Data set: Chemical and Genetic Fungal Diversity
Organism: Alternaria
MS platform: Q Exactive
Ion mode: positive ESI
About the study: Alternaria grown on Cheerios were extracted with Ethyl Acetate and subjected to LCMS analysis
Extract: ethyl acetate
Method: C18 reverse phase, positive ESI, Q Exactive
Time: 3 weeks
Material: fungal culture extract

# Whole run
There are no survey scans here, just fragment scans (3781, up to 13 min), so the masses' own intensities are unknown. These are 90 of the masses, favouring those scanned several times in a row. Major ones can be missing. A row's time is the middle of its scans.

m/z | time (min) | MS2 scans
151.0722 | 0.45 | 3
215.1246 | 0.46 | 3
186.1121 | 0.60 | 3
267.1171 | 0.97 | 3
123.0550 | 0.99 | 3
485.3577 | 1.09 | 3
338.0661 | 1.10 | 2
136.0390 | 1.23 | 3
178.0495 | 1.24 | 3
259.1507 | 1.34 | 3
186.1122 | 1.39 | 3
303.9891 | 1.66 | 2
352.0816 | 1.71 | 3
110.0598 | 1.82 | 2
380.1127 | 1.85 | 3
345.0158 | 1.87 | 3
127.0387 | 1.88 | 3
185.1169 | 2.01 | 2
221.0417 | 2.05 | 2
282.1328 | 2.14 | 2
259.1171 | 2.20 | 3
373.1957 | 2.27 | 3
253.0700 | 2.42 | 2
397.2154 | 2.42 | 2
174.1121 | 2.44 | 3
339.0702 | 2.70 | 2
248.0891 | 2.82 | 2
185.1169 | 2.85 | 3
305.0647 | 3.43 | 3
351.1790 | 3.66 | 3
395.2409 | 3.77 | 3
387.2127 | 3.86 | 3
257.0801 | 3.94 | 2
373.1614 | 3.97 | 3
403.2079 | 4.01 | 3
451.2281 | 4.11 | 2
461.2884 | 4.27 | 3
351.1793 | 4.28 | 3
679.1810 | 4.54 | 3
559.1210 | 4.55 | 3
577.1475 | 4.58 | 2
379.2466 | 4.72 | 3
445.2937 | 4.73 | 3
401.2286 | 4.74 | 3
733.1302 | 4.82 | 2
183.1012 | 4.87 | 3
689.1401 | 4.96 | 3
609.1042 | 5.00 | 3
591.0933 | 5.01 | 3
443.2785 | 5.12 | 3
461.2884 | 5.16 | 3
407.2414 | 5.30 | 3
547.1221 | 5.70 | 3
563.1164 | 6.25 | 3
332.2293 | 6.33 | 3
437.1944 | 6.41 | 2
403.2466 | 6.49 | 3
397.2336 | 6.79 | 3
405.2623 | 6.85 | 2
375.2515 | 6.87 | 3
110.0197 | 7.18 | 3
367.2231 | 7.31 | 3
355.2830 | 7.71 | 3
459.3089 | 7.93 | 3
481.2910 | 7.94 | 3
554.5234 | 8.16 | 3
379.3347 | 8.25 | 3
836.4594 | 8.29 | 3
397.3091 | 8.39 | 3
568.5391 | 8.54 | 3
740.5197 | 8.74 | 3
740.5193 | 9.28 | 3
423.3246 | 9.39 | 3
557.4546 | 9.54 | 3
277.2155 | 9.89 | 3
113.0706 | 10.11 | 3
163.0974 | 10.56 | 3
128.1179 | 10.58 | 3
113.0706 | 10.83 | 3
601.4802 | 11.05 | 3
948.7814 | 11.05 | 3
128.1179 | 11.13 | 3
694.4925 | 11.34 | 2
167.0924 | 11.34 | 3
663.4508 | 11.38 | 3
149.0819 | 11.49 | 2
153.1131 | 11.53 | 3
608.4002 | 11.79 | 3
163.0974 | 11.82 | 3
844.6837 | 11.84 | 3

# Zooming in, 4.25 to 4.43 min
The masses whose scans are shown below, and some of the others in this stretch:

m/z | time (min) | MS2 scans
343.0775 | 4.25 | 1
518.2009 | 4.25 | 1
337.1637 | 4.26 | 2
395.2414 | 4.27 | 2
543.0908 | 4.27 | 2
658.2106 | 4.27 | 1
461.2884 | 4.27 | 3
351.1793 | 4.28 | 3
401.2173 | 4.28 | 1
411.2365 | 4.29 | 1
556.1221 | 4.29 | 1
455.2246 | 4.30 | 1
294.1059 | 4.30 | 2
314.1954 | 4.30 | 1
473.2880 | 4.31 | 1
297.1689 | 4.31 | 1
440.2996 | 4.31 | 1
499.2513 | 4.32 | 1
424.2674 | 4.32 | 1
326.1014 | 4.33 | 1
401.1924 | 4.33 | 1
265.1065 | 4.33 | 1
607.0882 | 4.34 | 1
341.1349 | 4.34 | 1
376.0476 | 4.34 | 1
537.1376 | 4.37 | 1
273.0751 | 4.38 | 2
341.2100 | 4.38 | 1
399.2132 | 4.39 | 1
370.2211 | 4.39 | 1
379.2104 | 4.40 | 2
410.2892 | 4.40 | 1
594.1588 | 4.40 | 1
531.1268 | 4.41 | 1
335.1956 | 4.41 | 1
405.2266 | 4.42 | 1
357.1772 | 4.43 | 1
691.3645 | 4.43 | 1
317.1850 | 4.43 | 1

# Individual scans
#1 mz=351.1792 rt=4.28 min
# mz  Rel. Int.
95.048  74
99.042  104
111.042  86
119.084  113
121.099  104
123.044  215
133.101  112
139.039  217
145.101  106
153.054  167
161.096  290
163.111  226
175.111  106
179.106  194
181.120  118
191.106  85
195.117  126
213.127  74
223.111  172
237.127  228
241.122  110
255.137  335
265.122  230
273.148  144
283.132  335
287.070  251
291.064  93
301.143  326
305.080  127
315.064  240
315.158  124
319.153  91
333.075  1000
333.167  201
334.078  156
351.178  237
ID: C19H27O6+; most likely C19H26O6 as [M+H]+. No structure assigned.
Chance of each structure for C19H26O6 [M+H]+: COC(=O)C(C)=CCCC(C)=CCC1(CC(=O)O)CC(=O)CCC1=O: 0.07 | C=C(CCC(=O)O)C1CCC2(C)OC3=C(CC12)C(=O)C(OC)CC3O (in silico): 0.03 | not listed: 0.90
Annotated peaks: m/z 123.044 C7H7O2+ | m/z 133.101 C10H13+ | m/z 139.039 C7H7O3+ | m/z 145.101 C11H13+ | m/z 153.054 C8H9O3+ | m/z 161.096 C11H13O+ | m/z 163.111 C11H15O+ | m/z 175.111 C12H15O+ | m/z 179.106 C11H15O2+ | m/z 191.106 C12H15O2+ | m/z 213.127 C15H17O+ | m/z 223.111 C16H15O+ | m/z 237.127 C17H17O+ | m/z 241.122 C16H17O2+ | m/z 255.137 C17H19O2+ | m/z 265.122 C18H17O2+ | m/z 273.148 C17H21O3+ (loss of C2H6O3) | m/z 283.132 C18H19O3+ | m/z 301.143 C18H21O4+ | m/z 315.158 C19H23O4+ (loss of 2 H2O) | m/z 319.153 C18H23O5+ (loss of CH4O) | m/z 351.178 C19H27O6+ precursor

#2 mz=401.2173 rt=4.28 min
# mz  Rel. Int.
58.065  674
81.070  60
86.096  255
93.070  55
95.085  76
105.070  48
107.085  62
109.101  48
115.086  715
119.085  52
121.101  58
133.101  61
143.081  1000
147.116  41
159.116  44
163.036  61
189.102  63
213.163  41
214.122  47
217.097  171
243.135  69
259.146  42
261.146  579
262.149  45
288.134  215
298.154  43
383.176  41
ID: [M+H]+ of C21H28N4O4; a weak lead is CC(C)CC1NC(=O)C(C)N(C)C(=O)CNC(=O)C(=Cc2ccccc2)NC1=O or something close to it.
Chance of each structure for C21H28N4O4 [M+H]+: CC(C)CC1NC(=O)C(C)N(C)C(=O)CNC(=O)C(=Cc2ccccc2)NC1=O: 0.28 | not listed: 0.72
Annotated peaks: m/z 58.065 C3H8N+ | m/z 81.070 C6H9+ | m/z 86.096 C5H12N+ | m/z 93.070 C7H9+ | m/z 95.085 C7H11+ | m/z 105.070 C8H9+ | m/z 107.085 C8H11+ | m/z 109.101 C8H13+ | m/z 115.086 C5H11N2O+ | m/z 119.085 C9H11+ | m/z 133.101 C10H13+ | m/z 143.081 C6H11N2O2+ | m/z 147.116 C11H15+ | m/z 159.116 C12H15+ | m/z 189.102 C11H13N2O+ | m/z 213.163 C16H21+ | m/z 214.122 C14H16NO+ | m/z 217.097 C12H13N2O2+ | m/z 261.146 C14H19N3O2+• | m/z 288.134 C15H18N3O3+ | m/z 298.154 C17H20N3O2+

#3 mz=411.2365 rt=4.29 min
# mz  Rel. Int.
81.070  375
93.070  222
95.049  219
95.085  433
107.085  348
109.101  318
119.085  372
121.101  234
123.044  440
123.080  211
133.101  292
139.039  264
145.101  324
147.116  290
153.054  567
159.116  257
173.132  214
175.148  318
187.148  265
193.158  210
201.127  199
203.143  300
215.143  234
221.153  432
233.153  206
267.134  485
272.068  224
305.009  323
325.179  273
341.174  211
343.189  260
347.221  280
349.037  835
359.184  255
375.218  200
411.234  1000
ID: Tentative composition C22H35O7+.
Annotated peaks: m/z 81.070 C6H9+ | m/z 93.070 C7H9+ | m/z 95.049 C6H7O+ | m/z 95.085 C7H11+ | m/z 107.085 C8H11+ | m/z 109.101 C8H13+ | m/z 119.085 C9H11+ | m/z 123.044 C7H7O2+ | m/z 123.080 C8H11O+ | m/z 133.101 C10H13+ | m/z 139.039 C7H7O3+ | m/z 145.101 C11H13+ | m/z 147.116 C11H15+ | m/z 153.054 C8H9O3+ | m/z 159.116 C12H15+ | m/z 173.132 C13H17+ | m/z 175.148 C13H19+ | m/z 187.148 C14H19+ | m/z 193.158 C13H21O+ | m/z 201.127 C14H17O+ | m/z 203.143 C14H19O+ | m/z 215.143 C15H19O+ | m/z 221.153 C14H21O2+ | m/z 233.153 C15H21O2+ | m/z 325.179 C21H25O3+ | m/z 341.174 C21H25O4+ | m/z 343.189 C21H27O4+ | m/z 347.221 C21H31O4+ (loss of CH2O2 + H2O) | m/z 359.184 C21H27O5+ | m/z 411.234 C22H35O7+ precursor

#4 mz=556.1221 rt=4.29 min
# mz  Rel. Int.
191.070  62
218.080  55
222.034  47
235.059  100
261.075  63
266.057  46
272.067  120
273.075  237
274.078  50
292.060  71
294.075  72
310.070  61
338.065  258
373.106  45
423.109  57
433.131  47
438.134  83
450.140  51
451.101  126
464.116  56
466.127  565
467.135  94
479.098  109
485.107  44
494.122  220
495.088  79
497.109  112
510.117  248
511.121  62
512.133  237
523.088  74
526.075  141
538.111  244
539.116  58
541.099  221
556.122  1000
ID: C30H22NO10+; most likely C30H21NO10 as [M+H]+. No structure assigned.
Annotated peaks: m/z 191.070 C11H11O3+ | m/z 218.080 C12H12NO3+ | m/z 235.059 C12H11O5+ | m/z 261.075 C14H13O5+ | m/z 272.067 C15H12O5+• | m/z 273.075 C15H13O5+ | m/z 292.060 C17H10NO4+ | m/z 294.075 C17H12NO4+ | m/z 310.070 C17H12NO5+ | m/z 338.065 C18H12NO6+ | m/z 373.106 C23H17O5+ | m/z 423.109 C26H17NO5+• | m/z 451.101 C24H19O9+ | m/z 466.127 C28H20NO6+ (loss of C2H2O4) | m/z 467.135 C28H21NO6+• | m/z 479.098 C28H17NO7+• | m/z 494.122 C29H20NO7+ (loss of CH2O3) | m/z 497.109 C28H19NO8+• | m/z 510.117 C29H20NO8+ (loss of CH2O2) | m/z 512.133 C29H22NO8+ (loss of CO2) | m/z 523.088 C29H17NO9+• | m/z 526.075 C28H16NO10+ (loss of C2H6) | m/z 538.111 C30H20NO9+ (loss of H2O) | m/z 541.099 C29H19NO10+• | m/z 556.122 C30H22NO10+ precursor

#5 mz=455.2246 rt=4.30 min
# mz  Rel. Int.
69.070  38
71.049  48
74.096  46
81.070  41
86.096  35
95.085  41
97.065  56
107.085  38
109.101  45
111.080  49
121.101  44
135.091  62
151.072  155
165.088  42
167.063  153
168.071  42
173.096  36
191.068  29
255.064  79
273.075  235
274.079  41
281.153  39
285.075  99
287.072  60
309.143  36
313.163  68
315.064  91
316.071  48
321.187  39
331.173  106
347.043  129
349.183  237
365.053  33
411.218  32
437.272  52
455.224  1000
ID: C22H32N4NaO5+; most likely C22H32N4O5 as [M+Na]+. No structure assigned. This scan alone may not settle the call.
Chance of each structure for C22H32N4O5 [M+Na]+: CC(C)CC1NC(=O)C(C)N(C)C(=O)CNC(=O)C(C(O)c2ccccc2)N(C)C1=O: 0.37 | not listed: 0.63
Annotated peaks: m/z 69.070 C5H9+ | m/z 71.049 C4H7O+ | m/z 74.096 C4H12N+ | m/z 81.070 C6H9+ | m/z 86.096 C5H12N+ | m/z 95.085 C7H11+ | m/z 97.065 C6H9O+ | m/z 107.085 C8H11+ | m/z 109.101 C8H13+ | m/z 111.080 C7H11O+ | m/z 135.091 C8H11N2+ | m/z 151.072 C7H12NaO2+ | m/z 165.088 C8H14NaO2+ | m/z 173.096 C12H13O+ | m/z 191.068 C9H12NaO3+ | m/z 255.064 C15H11O4+ | m/z 273.075 C15H13O5+ | m/z 281.153 C19H21O2+ | m/z 285.075 C16H13O5+ | m/z 309.143 C15H21N2O5+ | m/z 313.163 C15H22N4NaO2+ | m/z 331.173 C15H24N4NaO3+ | m/z 349.183 C15H26N4NaO4+ | m/z 455.224 C22H32N4NaO5+ precursor

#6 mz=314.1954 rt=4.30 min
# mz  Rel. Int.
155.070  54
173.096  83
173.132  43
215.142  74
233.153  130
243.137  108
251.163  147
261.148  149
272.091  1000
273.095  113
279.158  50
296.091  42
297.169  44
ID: C16H28NO5+; most likely C16H24O5 as [M+NH4]+. No structure assigned. Some main peaks are unassigned, so the spectrum may be mixed.

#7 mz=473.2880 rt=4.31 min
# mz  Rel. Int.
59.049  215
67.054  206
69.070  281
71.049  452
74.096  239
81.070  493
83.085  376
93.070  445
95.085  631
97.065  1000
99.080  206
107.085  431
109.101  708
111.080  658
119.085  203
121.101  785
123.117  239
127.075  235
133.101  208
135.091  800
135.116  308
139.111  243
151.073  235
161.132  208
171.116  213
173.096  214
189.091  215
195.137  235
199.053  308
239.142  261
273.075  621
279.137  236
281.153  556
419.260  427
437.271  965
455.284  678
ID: By mass alone: 171.116 C13H15+, 161.132 C12H17+, 139.111 C9H15O+, 135.116 C10H15+, 135.091 C8H11N2+, 133.101 C10H13+, 127.075 C7H11O2+, 123.117 C9H15+, 119.085 C9H11+, 111.080 C7H11O+, 109.101 C8H13+, 107.085 C8H11+, 99.080 C6H11O+, 97.065 C6H9O+, 95.085 C7H11+, 93.070 C7H9+, 83.085 C6H11+, 81.070 C6H9+, 74.096 C4H12N+, 71.049 C4H7O+, 69.070 C5H9+, 67.054 C5H7+, 59.049 C3H7O+.

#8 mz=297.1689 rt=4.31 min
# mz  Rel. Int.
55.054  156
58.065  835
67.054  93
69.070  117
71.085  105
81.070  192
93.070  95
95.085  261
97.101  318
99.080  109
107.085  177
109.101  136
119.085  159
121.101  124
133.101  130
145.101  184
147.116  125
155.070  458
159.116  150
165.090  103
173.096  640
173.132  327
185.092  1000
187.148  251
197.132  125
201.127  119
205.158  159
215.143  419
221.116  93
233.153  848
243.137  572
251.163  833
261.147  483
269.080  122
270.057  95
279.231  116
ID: Comes out with scan 6, and together they fit one molecule, C16H24O5, as [M+NH4]+ there and [M+H]+ here. That would make the ion C16H25O5+.
Annotated peaks: m/z 55.054 C4H7+ | m/z 67.054 C5H7+ | m/z 69.070 C5H9+ | m/z 71.085 C5H11+ | m/z 81.070 C6H9+ | m/z 93.070 C7H9+ | m/z 95.085 C7H11+ | m/z 97.101 C7H13+ | m/z 99.080 C6H11O+ | m/z 107.085 C8H11+ | m/z 109.101 C8H13+ | m/z 119.085 C9H11+ | m/z 133.101 C10H13+ | m/z 145.101 C11H13+ | m/z 147.116 C11H15+ | m/z 155.070 C8H11O3+ | m/z 159.116 C12H15+ | m/z 165.090 C10H13O2+ | m/z 173.132 C13H17+ | m/z 187.148 C14H19+ | m/z 197.132 C15H17+ | m/z 201.127 C14H17O+ | m/z 205.158 C14H21O+ (loss of C2H4O4) | m/z 215.143 C15H19O+ | m/z 221.116 C13H17O3+ (loss of C3H8O2) | m/z 233.153 C15H21O2+ (loss of CH2O2 + H2O) | m/z 243.137 C16H19O2+ (loss of 3 H2O) | m/z 251.163 C15H23O3+ (loss of CH2O2) | m/z 261.147 C16H21O3+ (loss of 2 H2O)

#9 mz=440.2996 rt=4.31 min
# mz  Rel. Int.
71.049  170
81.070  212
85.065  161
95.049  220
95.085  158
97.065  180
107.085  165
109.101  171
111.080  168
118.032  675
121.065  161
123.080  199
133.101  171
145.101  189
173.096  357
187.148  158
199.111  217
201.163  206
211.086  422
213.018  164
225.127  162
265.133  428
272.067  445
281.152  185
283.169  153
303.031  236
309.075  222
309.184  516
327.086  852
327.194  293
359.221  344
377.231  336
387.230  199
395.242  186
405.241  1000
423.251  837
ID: C24H42NO6+; most likely C24H38O6 as [M+NH4]+. No structure assigned.

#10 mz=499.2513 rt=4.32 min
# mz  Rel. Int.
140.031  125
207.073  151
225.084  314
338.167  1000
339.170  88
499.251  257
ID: Tentative composition C24H36N4NaO6+.
Annotated peaks: m/z 140.031 C4H7NNaO3+ | m/z 207.073 C8H12N2NaO3+ | m/z 225.084 C8H14N2NaO4+ | m/z 338.167 C14H25N3NaO5+ | m/z 499.251 C24H36N4NaO6+ precursor

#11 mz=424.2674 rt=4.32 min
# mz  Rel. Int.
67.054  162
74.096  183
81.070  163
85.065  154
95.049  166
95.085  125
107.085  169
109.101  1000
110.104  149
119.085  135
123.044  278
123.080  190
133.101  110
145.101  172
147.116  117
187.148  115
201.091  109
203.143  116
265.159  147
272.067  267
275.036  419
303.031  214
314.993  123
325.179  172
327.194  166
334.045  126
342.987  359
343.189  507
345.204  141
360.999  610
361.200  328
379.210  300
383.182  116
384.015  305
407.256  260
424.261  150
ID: C23H38NO6+; most likely C23H34O6 as [M+NH4]+. No structure assigned.
Annotated peaks: m/z 67.054 C5H7+ | m/z 81.070 C6H9+ | m/z 85.065 C5H9O+ | m/z 95.049 C6H7O+ | m/z 95.085 C7H11+ | m/z 107.085 C8H11+ | m/z 109.101 C8H13+ | m/z 119.085 C9H11+ | m/z 123.044 C7H7O2+ | m/z 123.080 C8H11O+ | m/z 133.101 C10H13+ | m/z 145.101 C11H13+ | m/z 147.116 C11H15+ | m/z 187.148 C14H19+ | m/z 201.091 C13H13O2+ | m/z 203.143 C14H19O+ | m/z 325.179 C21H25O3+ | m/z 327.194 C21H27O3+ | m/z 343.189 C21H27O4+ | m/z 345.204 C21H29O4+ | m/z 361.200 C21H29O5+ | m/z 379.210 C21H31O6+ (loss of C2H7N)

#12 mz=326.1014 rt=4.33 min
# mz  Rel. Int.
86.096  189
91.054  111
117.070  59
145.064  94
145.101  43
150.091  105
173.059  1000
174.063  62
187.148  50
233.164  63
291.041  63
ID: Composition C18H16NO5+; not identified further. Class: Benzene and substituted derivatives.
Annotated peaks: m/z 91.054 C7H7+ | m/z 117.070 C9H9+ | m/z 145.064 C10H9O+ | m/z 173.059 C11H9O2+

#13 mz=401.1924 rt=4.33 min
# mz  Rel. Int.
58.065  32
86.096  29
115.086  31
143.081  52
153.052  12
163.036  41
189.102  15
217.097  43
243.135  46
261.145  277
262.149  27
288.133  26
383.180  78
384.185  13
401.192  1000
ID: By mass alone: 143.081 C6H11N2O2+, 115.086 C5H11N2O+, 86.096 C5H12N+, 58.065 C3H8N+. Candidate ion formulas, none certain: C19H25N6O4+ 0.23.

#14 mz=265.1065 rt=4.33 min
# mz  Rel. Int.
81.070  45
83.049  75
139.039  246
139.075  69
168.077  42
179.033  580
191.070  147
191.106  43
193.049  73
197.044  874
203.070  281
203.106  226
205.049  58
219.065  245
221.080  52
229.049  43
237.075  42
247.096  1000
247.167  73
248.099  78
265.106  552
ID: Composition C14H17O5+; not identified further.
Annotated peaks: m/z 81.070 C6H9+ | m/z 83.049 C5H7O+ | m/z 139.039 C7H7O3+ | m/z 139.075 C8H11O2+ | m/z 179.033 C9H7O4+ (loss of C5H10O) | m/z 191.070 C11H11O3+ (loss of C3H6O2) | m/z 191.106 C12H15O2+ (loss of C2H2O3) | m/z 193.049 C10H9O4+ (loss of C4H8O) | m/z 197.044 C9H9O5+ (loss of C5H8) | m/z 203.070 C12H11O3+ (loss of C2H6O2) | m/z 203.106 C13H15O2+ (loss of CH2O3) | m/z 205.049 C11H9O4+ (loss of C3H8O) | m/z 219.065 C12H11O4+ (loss of C2H6O) | m/z 221.080 C12H13O4+ (loss of C2H4O) | m/z 237.075 C12H13O5+ (loss of C2H4) | m/z 247.096 C14H15O4+ (loss of H2O) | m/z 265.106 C14H17O5+ precursor

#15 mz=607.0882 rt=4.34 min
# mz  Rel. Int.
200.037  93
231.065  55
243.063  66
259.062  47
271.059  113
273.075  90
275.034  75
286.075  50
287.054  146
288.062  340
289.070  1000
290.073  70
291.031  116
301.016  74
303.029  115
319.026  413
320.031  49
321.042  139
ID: Tentative composition C30H23O12S+.
Annotated peaks: m/z 231.065 C13H11O4+ | m/z 271.059 C15H11O5+ | m/z 273.075 C15H13O5+ | m/z 287.054 C15H11O6+ | m/z 288.062 C15H12O6+• | m/z 289.070 C15H13O6+ | m/z 291.031 C14H11O5S+ | m/z 301.016 C15H9O5S+ | m/z 319.026 C15H11O6S+ | m/z 321.042 C15H13O6S+

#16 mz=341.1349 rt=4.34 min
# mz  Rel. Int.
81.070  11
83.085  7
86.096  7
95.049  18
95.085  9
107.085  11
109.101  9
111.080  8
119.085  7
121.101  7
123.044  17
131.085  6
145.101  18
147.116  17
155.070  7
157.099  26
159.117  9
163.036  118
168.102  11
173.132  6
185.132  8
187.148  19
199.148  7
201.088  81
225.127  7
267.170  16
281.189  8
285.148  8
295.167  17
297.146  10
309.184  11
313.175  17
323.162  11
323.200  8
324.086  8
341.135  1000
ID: C18H22NaO5+; most likely C18H22O5 as [M+Na]+. No structure assigned.
Annotated peaks: m/z 81.070 C6H9+ | m/z 83.085 C6H11+ | m/z 95.049 C6H7O+ | m/z 95.085 C7H11+ | m/z 107.085 C8H11+ | m/z 109.101 C8H13+ | m/z 111.080 C7H11O+ | m/z 119.085 C9H11+ | m/z 123.044 C7H7O2+ | m/z 131.085 C10H11+ | m/z 145.101 C11H13+ | m/z 147.116 C11H15+ | m/z 155.070 C8H11O3+ | m/z 159.117 C12H15+ | m/z 163.036 C7H8NaO3+ | m/z 173.132 C13H17+ | m/z 185.132 C14H17+ | m/z 187.148 C14H19+ | m/z 199.148 C15H19+ | m/z 201.088 C11H14NaO2+ | m/z 225.127 C16H17O+ | m/z 297.146 C17H22NaO3+ (loss of CO2) | m/z 341.135 C18H22NaO5+ precursor

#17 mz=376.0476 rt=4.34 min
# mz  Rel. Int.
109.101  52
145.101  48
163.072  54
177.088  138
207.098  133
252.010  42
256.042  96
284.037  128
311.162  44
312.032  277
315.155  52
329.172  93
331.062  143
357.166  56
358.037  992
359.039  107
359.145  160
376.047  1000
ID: C17H14NO7S+; most likely C17H13NO7S as [M+H]+. No structure assigned.
Annotated peaks: m/z 256.042 C14H10NO2S+ | m/z 284.037 C15H10NO3S+ (loss of C2H4O4) | m/z 312.032 C16H10NO4S+ (loss of CH2O2 + H2O) | m/z 358.037 C17H12NO6S+ (loss of H2O) | m/z 376.047 C17H14NO7S+ precursor

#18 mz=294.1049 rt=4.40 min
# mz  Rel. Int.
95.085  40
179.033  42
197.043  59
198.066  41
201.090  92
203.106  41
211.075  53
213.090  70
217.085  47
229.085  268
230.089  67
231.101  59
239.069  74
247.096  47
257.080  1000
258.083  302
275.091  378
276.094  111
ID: [M+H]+ of C15H16O6; best candidate, uncertain: Altenuene, COc1cc(O)c2c(c1)C1=CC(O)C(O)CC1(C)OC2=O. The selected precursor is its M+1 isotope peak.

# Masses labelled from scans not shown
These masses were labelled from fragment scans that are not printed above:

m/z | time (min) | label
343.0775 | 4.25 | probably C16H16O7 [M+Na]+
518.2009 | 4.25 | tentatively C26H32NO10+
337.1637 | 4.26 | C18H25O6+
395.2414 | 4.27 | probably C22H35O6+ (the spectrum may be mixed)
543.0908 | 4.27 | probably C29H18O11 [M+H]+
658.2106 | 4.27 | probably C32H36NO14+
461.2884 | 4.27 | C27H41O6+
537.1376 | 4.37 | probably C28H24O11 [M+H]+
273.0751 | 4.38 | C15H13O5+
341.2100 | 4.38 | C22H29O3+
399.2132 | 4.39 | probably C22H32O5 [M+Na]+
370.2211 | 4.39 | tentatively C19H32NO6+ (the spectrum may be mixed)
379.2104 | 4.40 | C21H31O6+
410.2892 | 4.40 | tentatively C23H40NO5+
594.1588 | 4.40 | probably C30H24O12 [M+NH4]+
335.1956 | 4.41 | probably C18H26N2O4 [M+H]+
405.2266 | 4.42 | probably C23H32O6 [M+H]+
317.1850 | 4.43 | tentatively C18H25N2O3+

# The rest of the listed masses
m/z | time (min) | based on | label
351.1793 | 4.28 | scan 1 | probably C19H26O6 [M+H]+
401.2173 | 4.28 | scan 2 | tentatively CC(C)CC1NC(=O)C(C)N(C)C(=O)CNC(=O)C(=Cc2ccccc2)NC1=O or an isomer, C21H28N4O4 [M+H]+
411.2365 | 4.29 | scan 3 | tentatively C22H35O7+
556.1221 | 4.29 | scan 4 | probably C30H21NO10 [M+H]+
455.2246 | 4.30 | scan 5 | probably C22H32N4O5 [M+Na]+
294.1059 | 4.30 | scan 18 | perhaps an isotope peak of C15H17O6+
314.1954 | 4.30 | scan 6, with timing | probably [M+NH4]+ of the molecule that gives 297.1689 (C16H24O5)
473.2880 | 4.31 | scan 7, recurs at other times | unlabelled (perhaps background, or a peak's tail)
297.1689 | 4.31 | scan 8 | probably C16H24O5 [M+H]+
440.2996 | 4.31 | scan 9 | probably C24H38O6 [M+NH4]+
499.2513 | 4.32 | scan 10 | tentatively C24H36N4NaO6+
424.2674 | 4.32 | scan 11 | probably C23H34O6 [M+NH4]+
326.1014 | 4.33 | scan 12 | C18H16NO5+
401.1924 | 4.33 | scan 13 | unlabelled
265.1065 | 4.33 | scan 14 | C14H17O5+
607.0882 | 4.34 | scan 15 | tentatively C30H23O12S+
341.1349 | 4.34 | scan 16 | probably C18H22O5 [M+Na]+
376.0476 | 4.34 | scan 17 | probably C17H13NO7S [M+H]+
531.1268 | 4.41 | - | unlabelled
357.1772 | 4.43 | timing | probably [M+Na]+ of the molecule that gives 335.1956 (C18H26N2O4)
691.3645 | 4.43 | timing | probably [2M+Na]+ of the molecule that gives 335.1956 (C18H26N2O4)

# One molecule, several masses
- At 4.31 min, 2 masses probably come from one molecule, C16H24O5: 297.1689 [M+H]+ and 314.1954 [M+NH4]+.
- At 4.41 min, 3 masses probably come from one molecule, C18H26N2O4: 335.1956 [M+H]+, 357.1772 [M+Na]+ and 691.3645 [2M+Na]+.